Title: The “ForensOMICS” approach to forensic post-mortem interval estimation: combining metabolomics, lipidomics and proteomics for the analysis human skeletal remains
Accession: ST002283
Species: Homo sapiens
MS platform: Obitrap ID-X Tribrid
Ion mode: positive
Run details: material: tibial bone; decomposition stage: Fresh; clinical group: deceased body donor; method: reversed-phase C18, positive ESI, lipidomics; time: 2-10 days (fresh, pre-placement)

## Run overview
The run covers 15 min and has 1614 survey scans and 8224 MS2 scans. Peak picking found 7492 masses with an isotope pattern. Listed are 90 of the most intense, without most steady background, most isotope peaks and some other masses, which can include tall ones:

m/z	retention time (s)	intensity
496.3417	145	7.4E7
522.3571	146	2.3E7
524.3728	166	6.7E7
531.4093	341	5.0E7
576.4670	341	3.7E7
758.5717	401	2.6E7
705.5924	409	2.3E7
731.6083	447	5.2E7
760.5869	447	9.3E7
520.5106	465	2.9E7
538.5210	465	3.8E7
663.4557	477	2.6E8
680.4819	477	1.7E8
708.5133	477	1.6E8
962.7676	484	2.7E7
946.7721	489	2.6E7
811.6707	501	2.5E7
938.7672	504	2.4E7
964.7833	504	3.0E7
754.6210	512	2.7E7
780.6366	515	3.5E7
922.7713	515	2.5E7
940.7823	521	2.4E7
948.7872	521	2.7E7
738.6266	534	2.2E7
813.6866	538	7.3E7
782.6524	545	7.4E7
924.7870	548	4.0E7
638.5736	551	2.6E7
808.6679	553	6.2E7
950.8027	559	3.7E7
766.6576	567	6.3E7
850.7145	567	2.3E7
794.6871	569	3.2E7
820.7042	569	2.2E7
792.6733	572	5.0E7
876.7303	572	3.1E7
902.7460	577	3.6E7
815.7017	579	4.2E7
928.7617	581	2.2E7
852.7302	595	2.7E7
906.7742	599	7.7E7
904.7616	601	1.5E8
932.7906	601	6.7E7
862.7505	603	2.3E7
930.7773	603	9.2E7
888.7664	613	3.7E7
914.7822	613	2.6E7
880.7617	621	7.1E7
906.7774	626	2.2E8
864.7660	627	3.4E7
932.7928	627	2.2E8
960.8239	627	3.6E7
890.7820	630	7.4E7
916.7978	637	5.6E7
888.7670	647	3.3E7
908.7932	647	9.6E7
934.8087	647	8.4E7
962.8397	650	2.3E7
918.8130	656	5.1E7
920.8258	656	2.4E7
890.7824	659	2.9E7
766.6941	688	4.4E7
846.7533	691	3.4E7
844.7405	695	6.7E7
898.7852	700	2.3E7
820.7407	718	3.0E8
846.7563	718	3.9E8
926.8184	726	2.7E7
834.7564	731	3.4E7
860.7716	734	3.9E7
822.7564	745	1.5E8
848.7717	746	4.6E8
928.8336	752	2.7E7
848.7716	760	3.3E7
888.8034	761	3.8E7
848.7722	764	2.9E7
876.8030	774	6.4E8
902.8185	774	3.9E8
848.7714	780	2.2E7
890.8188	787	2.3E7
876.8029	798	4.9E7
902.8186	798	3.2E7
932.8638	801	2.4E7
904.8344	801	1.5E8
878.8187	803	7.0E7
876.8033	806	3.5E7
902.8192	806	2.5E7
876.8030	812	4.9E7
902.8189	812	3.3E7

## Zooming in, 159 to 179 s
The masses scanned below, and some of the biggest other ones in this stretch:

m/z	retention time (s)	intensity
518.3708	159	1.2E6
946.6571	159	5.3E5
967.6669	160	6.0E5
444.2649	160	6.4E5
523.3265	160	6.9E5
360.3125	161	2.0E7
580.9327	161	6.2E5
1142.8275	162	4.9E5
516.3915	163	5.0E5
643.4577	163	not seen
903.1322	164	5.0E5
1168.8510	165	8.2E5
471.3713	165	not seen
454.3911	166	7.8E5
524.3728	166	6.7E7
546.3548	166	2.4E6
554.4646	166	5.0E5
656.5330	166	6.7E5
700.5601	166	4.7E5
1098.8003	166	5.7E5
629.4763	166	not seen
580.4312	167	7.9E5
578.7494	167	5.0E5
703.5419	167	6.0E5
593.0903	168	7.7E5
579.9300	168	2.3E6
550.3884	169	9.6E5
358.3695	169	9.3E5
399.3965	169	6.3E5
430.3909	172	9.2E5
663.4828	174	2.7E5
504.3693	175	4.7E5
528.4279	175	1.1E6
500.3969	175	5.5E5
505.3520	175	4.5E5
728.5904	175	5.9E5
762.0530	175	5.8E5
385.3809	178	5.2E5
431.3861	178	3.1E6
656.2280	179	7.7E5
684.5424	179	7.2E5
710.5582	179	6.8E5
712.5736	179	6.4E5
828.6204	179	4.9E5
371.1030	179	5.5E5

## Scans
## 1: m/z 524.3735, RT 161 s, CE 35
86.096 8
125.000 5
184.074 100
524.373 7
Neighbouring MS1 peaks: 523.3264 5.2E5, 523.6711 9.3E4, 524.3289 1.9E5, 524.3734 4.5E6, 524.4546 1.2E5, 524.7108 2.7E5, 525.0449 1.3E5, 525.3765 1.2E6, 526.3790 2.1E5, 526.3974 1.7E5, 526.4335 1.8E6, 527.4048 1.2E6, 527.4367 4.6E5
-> Ion formula C26H55NO7P+; adduct and structure open.
Peak assignments:
- 86.096: C5H12N+
- 125.000: C2H6O4P+
- 184.074: C5H15NO4P+
- 524.373: C26H55NO7P+ (precursor)

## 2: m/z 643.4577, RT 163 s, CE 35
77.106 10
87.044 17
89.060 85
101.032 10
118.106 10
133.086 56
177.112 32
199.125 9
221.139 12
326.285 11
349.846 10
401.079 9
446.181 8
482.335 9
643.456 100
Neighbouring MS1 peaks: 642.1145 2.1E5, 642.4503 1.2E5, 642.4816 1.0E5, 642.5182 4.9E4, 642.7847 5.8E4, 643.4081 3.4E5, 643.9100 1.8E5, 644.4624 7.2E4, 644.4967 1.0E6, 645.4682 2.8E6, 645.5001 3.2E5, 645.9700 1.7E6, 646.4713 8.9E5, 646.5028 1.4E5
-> By mass alone: 89.060 C4H9O2+, 87.044 C4H7O2+.

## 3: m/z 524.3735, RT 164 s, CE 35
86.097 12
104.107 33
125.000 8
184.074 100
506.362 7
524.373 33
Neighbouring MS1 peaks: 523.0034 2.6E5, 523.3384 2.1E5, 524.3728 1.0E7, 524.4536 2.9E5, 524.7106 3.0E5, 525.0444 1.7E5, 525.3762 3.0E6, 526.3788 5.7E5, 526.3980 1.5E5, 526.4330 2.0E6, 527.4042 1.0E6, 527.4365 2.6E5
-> lysophosphatidylcholine; LPC 18:0; C26H54NO7P; [M+H]+.
Peak assignments:
- 86.097: C5H12N+
- 104.107: C5H14NO+
- 125.000: C2H6O4P+
- 184.074: C5H15NO4P+
- 506.362: C26H53NO6P+ loss of H2O
- 524.373: C26H55NO7P+ (precursor)

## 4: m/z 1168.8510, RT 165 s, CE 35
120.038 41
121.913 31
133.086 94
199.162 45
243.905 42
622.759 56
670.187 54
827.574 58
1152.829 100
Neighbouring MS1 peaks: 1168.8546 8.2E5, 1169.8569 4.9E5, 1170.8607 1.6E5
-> Tentative composition C58H122NO21+. A better scan would help confirm this. Some main peaks are unassigned, so the spectrum may be mixed.

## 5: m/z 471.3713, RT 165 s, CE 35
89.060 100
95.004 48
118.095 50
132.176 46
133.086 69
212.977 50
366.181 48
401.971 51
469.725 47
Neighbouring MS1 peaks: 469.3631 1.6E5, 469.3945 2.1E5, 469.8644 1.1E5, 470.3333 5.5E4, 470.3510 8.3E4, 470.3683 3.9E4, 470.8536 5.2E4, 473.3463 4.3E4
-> Tentative composition C27H51O6+. A better scan would help confirm this. Some main peaks are unassigned, so the spectrum may be mixed.

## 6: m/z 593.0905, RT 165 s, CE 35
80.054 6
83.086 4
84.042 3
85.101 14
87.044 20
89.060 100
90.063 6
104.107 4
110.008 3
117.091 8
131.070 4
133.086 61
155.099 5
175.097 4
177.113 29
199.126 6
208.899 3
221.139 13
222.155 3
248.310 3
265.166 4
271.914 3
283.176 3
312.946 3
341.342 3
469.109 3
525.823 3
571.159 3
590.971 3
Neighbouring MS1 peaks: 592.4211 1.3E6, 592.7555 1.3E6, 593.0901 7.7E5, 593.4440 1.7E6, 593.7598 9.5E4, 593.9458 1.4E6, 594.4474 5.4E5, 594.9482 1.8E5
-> Candidate ion formulas, none certain: C16H27N4O16P2+, score 0.12. By mass alone: 117.091 C6H13O2+, 89.060 C4H9O2+, 87.044 C4H7O2+, 85.101 C6H13+. The spectrum may be mixed.

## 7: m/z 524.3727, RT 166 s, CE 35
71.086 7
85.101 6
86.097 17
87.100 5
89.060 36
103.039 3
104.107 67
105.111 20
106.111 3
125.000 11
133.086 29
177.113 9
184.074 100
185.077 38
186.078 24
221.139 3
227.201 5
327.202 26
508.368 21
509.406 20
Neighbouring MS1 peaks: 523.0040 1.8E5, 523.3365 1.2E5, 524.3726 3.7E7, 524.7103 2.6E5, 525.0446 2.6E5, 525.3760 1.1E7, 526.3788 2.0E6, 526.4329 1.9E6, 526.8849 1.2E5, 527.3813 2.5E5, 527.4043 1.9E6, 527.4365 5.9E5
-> LPC 18:0, C26H54NO7P, [M+H]+; lysophosphatidylcholine by its class-specific fragments.
Peak assignments:
- 71.086: C5H11+
- 85.101: C6H13+
- 86.097: C5H12N+
- 104.107: C5H14NO+
- 125.000: C2H6O4P+
- 184.074: C5H15NO4P+
- 227.201: C14H27O2+

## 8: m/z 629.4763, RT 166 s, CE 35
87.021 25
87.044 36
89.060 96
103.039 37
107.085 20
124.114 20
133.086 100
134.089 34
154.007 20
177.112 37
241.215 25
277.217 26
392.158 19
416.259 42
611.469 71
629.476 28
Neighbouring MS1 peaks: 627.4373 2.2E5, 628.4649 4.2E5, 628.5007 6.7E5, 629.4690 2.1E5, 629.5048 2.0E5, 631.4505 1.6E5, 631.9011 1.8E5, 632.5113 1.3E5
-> By mass alone: 107.085 C8H11+, 103.039 C4H7O3+, 89.060 C4H9O2+, 87.044 C4H7O2+.

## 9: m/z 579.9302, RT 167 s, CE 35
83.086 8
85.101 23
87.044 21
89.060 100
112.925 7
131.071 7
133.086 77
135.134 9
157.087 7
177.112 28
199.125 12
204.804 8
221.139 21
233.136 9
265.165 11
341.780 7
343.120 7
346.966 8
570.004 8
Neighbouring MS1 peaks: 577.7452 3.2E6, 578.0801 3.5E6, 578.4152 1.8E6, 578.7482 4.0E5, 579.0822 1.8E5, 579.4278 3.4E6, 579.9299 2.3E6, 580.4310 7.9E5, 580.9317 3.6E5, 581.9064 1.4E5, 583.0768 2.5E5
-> By mass alone: 131.071 C6H11O3+, 89.060 C4H9O2+, 87.044 C4H7O2+, 85.101 C6H13+, 83.086 C6H11+. The spectrum may be mixed.

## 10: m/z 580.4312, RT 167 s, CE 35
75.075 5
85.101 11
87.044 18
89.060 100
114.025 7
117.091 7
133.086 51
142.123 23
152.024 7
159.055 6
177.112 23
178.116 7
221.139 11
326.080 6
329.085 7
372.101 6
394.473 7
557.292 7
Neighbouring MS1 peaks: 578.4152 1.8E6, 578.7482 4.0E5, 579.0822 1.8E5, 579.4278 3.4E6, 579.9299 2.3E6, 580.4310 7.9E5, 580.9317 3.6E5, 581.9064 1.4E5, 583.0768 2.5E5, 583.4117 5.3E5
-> By mass alone: 142.123 C8H16NO+, 117.091 C6H13O2+, 89.060 C4H9O2+, 87.044 C4H7O2+, 85.101 C6H13+. The spectrum may be mixed.

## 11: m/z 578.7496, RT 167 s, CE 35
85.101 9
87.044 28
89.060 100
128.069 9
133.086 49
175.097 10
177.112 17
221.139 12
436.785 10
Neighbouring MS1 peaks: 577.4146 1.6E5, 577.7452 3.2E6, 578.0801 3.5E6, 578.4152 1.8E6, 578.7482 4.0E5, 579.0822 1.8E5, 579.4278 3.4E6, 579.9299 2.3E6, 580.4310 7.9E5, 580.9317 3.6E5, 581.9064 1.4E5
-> By mass alone: 89.060 C4H9O2+, 87.044 C4H7O2+, 85.101 C6H13+. The spectrum may be mixed.

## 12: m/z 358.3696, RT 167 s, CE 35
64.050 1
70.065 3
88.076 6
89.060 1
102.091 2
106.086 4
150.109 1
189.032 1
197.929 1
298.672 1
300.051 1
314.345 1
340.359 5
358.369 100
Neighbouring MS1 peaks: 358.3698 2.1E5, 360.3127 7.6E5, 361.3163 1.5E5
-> Ion formula C22H48NO2+; adduct and structure open.
Peak assignments:
- 340.359: C22H46NO+ loss of H2O
- 358.369: C22H48NO2+ (precursor)

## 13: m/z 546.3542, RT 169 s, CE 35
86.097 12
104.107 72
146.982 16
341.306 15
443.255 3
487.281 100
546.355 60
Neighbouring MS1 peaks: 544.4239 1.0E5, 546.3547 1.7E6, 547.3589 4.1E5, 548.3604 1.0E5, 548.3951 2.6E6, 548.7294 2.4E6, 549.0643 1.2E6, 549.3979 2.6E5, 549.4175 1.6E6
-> Appears at about the same time as scan 3, and the two masses fit one molecule, C26H54NO7P, as [M+H]+ there and [M+Na]+ here. [M+Na]+ of LPC 18:0, C26H54NO7P; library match, given at the level the spectrum supports. Branching and the place of the chain on the backbone are not determined.
Peak assignments:
- 86.097: C5H12N+
- 104.107: C5H14NO+
- 146.982: C2H5NaO4P+
- 341.306: C21H41O3+
- 443.255: C21H41NaO6P+
- 487.281: C23H45NaO7P+ loss of C3H9N
- 546.355: C26H54NNaO7P+ (precursor)

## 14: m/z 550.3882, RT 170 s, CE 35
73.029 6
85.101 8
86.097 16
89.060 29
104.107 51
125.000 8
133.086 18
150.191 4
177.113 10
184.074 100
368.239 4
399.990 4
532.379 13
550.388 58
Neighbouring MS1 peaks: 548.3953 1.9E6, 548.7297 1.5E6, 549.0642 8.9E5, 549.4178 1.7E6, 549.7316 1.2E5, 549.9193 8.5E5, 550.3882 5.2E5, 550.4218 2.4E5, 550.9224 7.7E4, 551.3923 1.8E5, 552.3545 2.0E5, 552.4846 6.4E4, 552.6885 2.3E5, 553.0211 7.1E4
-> Lipid LPC 20:1 (C28H56NO7P, [M+H]+); chains and positions are not fixed.
Peak assignments:
- 73.029: C3H5O2+
- 85.101: C6H13+
- 86.097: C5H12N+
- 104.107: C5H14NO+
- 125.000: C2H6O4P+
- 184.074: C5H15NO4P+
- 532.379: C28H55NO6P+ loss of H2O
- 550.388: C28H57NO7P+ (precursor)

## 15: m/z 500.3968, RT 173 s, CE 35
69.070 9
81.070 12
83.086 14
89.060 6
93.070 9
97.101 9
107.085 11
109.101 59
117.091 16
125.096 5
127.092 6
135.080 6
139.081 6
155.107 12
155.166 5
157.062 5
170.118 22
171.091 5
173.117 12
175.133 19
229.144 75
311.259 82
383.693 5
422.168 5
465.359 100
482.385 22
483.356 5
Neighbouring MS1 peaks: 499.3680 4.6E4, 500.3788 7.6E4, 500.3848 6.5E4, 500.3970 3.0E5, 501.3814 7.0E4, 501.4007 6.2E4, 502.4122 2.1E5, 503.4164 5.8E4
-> Ion formula C28H54NO6+; adduct and structure open. A better scan would help confirm this.
Peak assignments:
- 69.070: C5H9+
- 81.070: C6H9+
- 83.086: C6H11+
- 93.070: C7H9+
- 97.101: C7H13+
- 107.085: C8H11+
- 109.101: C8H13+
- 117.091: C6H13O2+
- 125.096: C8H13O+
- 135.080: C9H11O+
- 155.107: C9H15O2+
- 170.118: C9H16NO2+
- 173.117: C9H17O3+
- 175.133: C9H19O3+
- 229.144: C12H21O4+
- 311.259: C19H35O3+
- 465.359: C28H49O5+ loss of H2O + NH3
- 482.385: C28H52NO5+ loss of H2O

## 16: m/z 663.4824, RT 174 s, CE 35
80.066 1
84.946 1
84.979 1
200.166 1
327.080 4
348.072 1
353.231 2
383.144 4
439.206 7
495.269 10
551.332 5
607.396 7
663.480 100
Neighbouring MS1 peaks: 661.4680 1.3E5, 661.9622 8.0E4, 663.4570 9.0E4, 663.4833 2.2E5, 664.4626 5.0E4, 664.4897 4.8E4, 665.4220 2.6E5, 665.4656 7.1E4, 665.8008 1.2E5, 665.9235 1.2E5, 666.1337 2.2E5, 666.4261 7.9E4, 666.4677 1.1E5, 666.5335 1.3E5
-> Tentative composition C37H68NaO8+. This spectrum alone may not be enough to confirm it.

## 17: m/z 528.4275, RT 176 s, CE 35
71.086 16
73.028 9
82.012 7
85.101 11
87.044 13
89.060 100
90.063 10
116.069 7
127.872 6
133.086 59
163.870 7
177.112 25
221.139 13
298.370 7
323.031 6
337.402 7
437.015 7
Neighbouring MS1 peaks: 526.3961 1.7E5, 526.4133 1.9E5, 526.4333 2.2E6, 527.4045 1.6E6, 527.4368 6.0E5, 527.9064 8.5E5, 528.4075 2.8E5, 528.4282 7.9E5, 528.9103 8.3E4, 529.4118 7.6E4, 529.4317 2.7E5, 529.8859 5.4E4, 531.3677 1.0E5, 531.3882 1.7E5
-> Candidate ion formulas, none certain: C30H58NO6+, score 0.78. Under C30H58NO6+: fragment formulas: 87.044 C4H7O2+, 85.101 C6H13+, 73.028 C3H5O2+, 71.086 C5H11+. The spectrum may be mixed.

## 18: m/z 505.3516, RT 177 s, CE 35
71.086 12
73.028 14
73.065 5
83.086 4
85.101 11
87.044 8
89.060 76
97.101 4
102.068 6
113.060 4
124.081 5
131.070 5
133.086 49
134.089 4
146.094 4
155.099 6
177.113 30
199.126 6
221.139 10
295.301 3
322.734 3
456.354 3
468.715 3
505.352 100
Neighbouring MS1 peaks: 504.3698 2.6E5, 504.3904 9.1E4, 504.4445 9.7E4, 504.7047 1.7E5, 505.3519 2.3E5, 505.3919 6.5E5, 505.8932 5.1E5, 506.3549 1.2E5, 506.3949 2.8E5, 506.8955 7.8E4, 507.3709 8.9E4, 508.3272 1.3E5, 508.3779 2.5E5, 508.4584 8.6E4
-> Tentative composition C28H50NaO6+. The spectrum may be mixed.
Peak assignments:
- 71.086: C5H11+
- 73.028: C3H5O2+
- 73.065: C4H9O+
- 83.086: C6H11+
- 85.101: C6H13+
- 87.044: C4H7O2+
- 97.101: C7H13+
- 113.060: C6H9O2+
- 131.070: C6H11O3+
- 505.352: C28H50NaO6+ (precursor)

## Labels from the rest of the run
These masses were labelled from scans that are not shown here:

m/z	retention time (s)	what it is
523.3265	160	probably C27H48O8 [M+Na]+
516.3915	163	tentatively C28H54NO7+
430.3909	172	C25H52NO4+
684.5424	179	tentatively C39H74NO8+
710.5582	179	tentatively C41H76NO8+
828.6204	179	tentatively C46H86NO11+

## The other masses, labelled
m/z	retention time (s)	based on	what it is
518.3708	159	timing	probably [M+NH4]+ of the molecule that gives 523.3265 (C27H48O8)
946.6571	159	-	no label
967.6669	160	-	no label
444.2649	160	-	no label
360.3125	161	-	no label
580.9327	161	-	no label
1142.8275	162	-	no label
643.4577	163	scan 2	no label
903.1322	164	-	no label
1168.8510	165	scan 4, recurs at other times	tentatively C58H122NO21+ (the spectrum may be mixed) (perhaps background, or a peak's tail)
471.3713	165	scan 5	tentatively C27H51O6+ (the spectrum may be mixed) (not in the survey scan, so doubtful)
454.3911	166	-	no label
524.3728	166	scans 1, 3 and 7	LPC 18:0, C26H54NO7P [M+H]+
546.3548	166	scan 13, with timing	probably [M+Na]+ of the molecule that gives 524.3728 (LPC 18:0)
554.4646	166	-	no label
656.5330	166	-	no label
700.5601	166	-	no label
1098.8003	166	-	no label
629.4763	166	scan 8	no label
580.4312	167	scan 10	no label
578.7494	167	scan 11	no label
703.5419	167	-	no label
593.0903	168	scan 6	no label
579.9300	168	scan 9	no label
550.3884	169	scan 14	LPC 20:1, C28H56NO7P [M+H]+
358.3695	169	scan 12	C22H48NO2+
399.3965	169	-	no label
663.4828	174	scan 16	tentatively C37H68NaO8+
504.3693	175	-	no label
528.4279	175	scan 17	no label
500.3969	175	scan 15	probably C28H54NO6+
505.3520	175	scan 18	tentatively C28H50NaO6+ (the spectrum may be mixed)
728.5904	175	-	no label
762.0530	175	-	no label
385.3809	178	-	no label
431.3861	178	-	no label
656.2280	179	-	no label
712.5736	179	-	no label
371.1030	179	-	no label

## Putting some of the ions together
- At 160 s, 2 masses probably come from one molecule, C27H48O8: 523.3265 [M+Na]+ and 518.3708 [M+NH4]+.
- At 166 s, 2 masses probably come from one molecule, LPC 18:0 (C26H54NO7P): 524.3728 [M+H]+ and 546.3548 [M+Na]+.